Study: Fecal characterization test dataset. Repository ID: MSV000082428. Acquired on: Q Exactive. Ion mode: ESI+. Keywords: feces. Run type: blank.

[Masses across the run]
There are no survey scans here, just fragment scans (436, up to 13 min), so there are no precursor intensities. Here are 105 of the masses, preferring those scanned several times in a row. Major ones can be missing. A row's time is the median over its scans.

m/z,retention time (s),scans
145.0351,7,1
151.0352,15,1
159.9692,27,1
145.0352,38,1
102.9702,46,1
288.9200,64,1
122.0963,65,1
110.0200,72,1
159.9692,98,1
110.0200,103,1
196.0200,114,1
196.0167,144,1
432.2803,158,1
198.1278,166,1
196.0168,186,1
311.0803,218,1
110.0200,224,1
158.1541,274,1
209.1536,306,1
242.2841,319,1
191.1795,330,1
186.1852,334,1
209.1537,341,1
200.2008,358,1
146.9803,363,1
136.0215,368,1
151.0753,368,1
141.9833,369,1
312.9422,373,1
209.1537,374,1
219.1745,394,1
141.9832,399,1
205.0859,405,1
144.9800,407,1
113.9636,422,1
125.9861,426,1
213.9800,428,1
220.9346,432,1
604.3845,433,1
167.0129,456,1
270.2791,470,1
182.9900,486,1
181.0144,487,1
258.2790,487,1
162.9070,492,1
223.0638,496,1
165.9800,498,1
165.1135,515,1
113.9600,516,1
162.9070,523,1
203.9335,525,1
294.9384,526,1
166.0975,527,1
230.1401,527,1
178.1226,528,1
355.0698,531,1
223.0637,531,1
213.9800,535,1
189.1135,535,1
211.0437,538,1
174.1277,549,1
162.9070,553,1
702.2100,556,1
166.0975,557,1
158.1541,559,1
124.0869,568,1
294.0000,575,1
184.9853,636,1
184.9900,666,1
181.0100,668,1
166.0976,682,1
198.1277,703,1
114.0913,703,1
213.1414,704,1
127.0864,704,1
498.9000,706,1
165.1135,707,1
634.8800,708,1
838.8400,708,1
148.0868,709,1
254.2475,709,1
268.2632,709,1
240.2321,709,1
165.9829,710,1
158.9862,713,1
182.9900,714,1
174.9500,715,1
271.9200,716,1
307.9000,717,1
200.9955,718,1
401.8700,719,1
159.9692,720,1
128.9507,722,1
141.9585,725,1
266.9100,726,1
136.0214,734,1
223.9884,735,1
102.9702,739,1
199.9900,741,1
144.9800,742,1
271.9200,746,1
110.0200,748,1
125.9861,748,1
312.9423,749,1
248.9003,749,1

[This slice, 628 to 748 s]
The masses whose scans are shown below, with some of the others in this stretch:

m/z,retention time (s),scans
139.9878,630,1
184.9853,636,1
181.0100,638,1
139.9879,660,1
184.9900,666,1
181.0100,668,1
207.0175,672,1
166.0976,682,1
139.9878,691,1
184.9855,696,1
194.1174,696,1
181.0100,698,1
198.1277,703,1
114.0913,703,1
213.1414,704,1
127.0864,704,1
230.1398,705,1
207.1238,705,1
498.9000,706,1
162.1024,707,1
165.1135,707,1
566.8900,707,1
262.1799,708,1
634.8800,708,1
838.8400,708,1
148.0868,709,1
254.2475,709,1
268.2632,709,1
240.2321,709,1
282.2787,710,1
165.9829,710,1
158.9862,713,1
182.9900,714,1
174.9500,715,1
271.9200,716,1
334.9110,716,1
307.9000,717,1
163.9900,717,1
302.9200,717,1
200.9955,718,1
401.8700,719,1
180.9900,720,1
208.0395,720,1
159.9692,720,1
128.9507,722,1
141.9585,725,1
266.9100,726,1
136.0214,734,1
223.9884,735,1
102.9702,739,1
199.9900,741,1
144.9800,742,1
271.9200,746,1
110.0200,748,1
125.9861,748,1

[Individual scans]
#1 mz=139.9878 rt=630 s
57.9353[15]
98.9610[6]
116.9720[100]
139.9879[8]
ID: Likely inorganic or metal-containing ion.

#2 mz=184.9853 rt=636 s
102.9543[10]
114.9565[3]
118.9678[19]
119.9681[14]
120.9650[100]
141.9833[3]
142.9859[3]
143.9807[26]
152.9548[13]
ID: Likely inorganic or metal-containing ion.

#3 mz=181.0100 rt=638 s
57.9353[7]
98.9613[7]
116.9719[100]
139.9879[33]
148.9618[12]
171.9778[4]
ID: Likely inorganic or metal-containing ion.

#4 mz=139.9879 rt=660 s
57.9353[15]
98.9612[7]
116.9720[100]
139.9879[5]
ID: Likely inorganic or metal-containing ion.

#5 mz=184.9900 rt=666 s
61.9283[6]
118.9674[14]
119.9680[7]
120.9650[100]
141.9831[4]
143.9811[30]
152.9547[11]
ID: Likely inorganic or metal-containing ion.

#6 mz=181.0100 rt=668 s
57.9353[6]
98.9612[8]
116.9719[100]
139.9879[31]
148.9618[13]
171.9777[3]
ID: Likely inorganic or metal-containing ion.

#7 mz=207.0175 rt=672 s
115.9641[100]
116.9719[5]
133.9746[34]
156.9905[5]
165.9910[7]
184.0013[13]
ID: Likely inorganic or metal-containing ion. A better scan would help confirm this.

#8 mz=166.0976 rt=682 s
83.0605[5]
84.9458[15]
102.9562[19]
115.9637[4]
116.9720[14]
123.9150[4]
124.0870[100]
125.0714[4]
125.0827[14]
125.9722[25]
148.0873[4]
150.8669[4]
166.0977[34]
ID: C8H12N3O+; most likely C8H11N3O as [M+H]+. No structure assigned.
Peak formulas, by exact mass: m/z 166.0977 C8H12N3O+ (precursor); m/z 125.0714 C6H9N2O+ loss of C2H3N; m/z 124.0870 C6H10N3+ loss of C2H2O; m/z 83.0605 C4H7N2+ loss of C4H5NO
Ranked candidates for C8H11N3O [M+H]+: 8% N-(4,6-dimethylpyrimidin-2-yl)acetamide, CC(=O)Nc1nc(C)cc(C)n1; 4% N-(2,6-dimethylpyrimidin-4-yl)acetamide, CC(=O)Nc1cc(C)nc(C)n1 (in silico); 4% 1-(4,6-dimethyl-1,3,5-triazin-2-yl)propan-2-one, CC(=O)Cc1nc(C)nc(C)n1; 84% none of these

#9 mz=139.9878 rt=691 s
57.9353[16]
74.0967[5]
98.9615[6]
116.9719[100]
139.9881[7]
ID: Likely inorganic or metal-containing ion.

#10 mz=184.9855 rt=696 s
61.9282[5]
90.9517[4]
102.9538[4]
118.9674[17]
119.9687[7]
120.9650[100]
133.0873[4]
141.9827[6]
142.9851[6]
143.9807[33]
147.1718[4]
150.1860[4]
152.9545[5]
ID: Likely inorganic or metal-containing ion.

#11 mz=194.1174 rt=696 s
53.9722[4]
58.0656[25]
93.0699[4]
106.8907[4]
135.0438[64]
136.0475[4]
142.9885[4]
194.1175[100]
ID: Tentative composition C11H16NO2+.
Peak formulas, by exact mass: m/z 194.1175 C11H16NO2+ (precursor); m/z 135.0438 C8H7O2+ loss of C3H9N; m/z 93.0699 C7H9+; m/z 58.0656 C3H8N+
Ranked candidates for C11H16NO2 [M]+: 47% (3-carboxyphenyl)methyl-trimethylazanium, C[N+](C)(C)Cc1cccc(C(=O)O)c1; 5% (4-carboxyphenyl)methyl-trimethylazanium, C[N+](C)(C)Cc1ccc(C(=O)O)cc1; 48% none of these

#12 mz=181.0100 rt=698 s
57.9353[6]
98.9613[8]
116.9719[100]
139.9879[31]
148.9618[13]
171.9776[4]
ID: Likely inorganic or metal-containing ion.

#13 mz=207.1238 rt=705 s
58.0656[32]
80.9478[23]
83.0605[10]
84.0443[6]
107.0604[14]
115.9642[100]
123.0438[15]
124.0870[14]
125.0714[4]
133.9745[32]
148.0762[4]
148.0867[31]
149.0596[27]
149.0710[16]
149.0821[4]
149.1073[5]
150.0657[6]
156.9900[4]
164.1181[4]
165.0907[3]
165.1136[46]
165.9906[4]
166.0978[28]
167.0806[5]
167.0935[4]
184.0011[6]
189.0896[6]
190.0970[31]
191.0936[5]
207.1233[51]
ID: Tentative composition C10H15N4O+.
Peak formulas, by exact mass: m/z 207.1233 C10H15N4O+ (precursor); m/z 191.0936 C9H11N4O+ loss of CH4; m/z 190.0970 C10H12N3O+ loss of NH3; m/z 167.0935 C7H11N4O+ loss of C3H4; m/z 166.0978 C8H12N3O+ loss of C2H3N; m/z 165.1136 C8H13N4+ loss of C2H2O; m/z 164.1181 C9H14N3+ loss of HNCO; m/z 149.1073 C9H13N2+ loss of CH2N2O; m/z 149.0710 C8H9N2O+ loss of C2H6N2; m/z 148.0867 C8H10N3+ loss of C2H5NO; m/z 148.0762 C9H10NO+ loss of CH5N3; m/z 125.0714 C6H9N2O+ loss of C4H6N2; m/z 124.0870 C6H10N3+ loss of C4H5NO; m/z 107.0604 C6H7N2+; m/z 84.0443 C4H6NO+; m/z 83.0605 C4H7N2+; m/z 58.0656 C3H8N+

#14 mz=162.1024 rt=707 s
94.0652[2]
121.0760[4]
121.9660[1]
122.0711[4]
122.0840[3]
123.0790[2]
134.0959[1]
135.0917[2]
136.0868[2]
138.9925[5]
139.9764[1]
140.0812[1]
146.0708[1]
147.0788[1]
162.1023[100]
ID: Ion formula C9H12N3+; adduct and structure open.
Peak formulas, by exact mass: m/z 162.1023 C9H12N3+ (precursor); m/z 147.0788 C8H9N3+•; m/z 146.0708 C8H8N3+ loss of CH4; m/z 136.0868 C7H10N3+ loss of C2H2; m/z 135.0917 C8H11N2+ loss of HCN; m/z 123.0790 C6H9N3+•; m/z 122.0840 C7H10N2+•; m/z 122.0711 C6H8N3+ loss of C3H4; m/z 121.0760 C7H9N2+ loss of C2H3N; m/z 94.0652 C6H8N+ loss of C3H4N2

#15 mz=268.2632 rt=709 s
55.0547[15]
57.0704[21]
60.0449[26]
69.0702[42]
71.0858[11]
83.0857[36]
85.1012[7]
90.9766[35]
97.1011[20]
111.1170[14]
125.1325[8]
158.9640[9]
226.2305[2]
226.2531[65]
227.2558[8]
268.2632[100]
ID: Tentative composition C17H34NO+.
Peak formulas, by exact mass: m/z 268.2632 C17H34NO+ (precursor); m/z 226.2531 C15H32N+ loss of C2H2O; m/z 125.1325 C9H17+; m/z 111.1170 C8H15+; m/z 97.1011 C7H13+; m/z 85.1012 C6H13+; m/z 83.0857 C6H11+; m/z 71.0858 C5H11+; m/z 69.0702 C5H9+; m/z 60.0449 C2H6NO+; m/z 57.0704 C4H9+; m/z 55.0547 C4H7+

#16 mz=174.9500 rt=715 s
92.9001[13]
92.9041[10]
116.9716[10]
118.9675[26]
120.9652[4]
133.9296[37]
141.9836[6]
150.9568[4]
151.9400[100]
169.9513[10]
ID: Likely inorganic or metal-containing ion.

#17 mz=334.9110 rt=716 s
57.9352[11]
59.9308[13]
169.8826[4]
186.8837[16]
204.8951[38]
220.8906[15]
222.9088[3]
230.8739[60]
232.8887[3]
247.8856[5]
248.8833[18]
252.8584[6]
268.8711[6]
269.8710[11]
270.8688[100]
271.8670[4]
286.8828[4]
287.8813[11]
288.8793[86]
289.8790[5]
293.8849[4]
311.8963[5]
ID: Likely inorganic or metal-containing ion.

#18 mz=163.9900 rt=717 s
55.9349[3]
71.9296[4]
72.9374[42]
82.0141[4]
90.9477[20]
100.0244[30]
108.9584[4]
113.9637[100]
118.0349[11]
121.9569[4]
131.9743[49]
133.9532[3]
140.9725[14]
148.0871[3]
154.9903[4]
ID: Likely inorganic or metal-containing ion.

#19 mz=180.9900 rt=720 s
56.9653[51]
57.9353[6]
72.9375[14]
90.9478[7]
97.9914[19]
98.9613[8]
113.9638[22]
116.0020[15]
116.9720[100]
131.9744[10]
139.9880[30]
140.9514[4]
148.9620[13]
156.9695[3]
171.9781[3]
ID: Likely inorganic or metal-containing ion.

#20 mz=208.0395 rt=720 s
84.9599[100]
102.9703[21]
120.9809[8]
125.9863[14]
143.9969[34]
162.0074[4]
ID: Likely calcium adduct ion: CaC7H10N3O2+.

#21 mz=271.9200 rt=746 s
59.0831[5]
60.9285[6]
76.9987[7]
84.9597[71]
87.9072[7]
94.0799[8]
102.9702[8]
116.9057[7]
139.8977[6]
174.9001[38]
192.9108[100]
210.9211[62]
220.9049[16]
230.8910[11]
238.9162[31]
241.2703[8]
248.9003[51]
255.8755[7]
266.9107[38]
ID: Likely inorganic or metal-containing ion.

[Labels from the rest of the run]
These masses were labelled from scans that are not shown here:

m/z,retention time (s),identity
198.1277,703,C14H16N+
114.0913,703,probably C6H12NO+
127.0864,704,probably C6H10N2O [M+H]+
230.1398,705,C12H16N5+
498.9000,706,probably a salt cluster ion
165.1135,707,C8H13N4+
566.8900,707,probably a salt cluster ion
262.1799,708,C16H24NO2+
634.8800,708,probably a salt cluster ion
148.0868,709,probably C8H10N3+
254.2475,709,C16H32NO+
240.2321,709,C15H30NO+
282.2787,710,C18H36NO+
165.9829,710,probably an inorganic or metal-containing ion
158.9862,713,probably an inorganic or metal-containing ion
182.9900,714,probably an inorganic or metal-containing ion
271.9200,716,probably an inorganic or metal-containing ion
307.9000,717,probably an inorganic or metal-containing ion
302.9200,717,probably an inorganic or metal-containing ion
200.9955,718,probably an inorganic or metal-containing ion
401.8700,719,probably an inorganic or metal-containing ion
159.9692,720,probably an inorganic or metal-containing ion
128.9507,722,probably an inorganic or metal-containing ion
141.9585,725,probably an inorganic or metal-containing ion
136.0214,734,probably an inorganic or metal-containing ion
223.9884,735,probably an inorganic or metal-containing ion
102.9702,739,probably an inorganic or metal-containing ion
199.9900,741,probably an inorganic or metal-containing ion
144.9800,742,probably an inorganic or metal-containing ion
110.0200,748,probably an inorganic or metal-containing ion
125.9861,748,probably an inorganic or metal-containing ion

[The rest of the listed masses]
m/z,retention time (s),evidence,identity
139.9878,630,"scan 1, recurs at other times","probably an inorganic or metal-containing ion (perhaps background, or a peak's tail)"
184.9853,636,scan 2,probably an inorganic or metal-containing ion
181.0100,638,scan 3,probably an inorganic or metal-containing ion
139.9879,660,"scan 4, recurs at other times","probably an inorganic or metal-containing ion (perhaps background, or a peak's tail)"
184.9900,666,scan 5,probably an inorganic or metal-containing ion
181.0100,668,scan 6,probably an inorganic or metal-containing ion
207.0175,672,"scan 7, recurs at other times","probably an inorganic or metal-containing ion (perhaps background, or a peak's tail)"
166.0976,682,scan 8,probably C8H11N3O [M+H]+
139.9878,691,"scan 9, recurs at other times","probably an inorganic or metal-containing ion (perhaps background, or a peak's tail)"
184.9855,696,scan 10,probably an inorganic or metal-containing ion
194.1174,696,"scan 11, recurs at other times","tentatively C11H16NO2+ (perhaps background, or a peak's tail)"
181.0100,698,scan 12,probably an inorganic or metal-containing ion
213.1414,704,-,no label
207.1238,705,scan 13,tentatively C10H15N4O+
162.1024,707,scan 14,C9H12N3+
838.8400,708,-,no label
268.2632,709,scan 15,tentatively C17H34NO+
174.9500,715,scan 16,probably an inorganic or metal-containing ion
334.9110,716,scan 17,probably an inorganic or metal-containing ion
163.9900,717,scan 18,probably an inorganic or metal-containing ion
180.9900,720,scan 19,probably an inorganic or metal-containing ion
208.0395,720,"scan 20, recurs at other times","probably a calcium adduct ion (perhaps background, or a peak's tail)"
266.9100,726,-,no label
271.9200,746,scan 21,probably an inorganic or metal-containing ion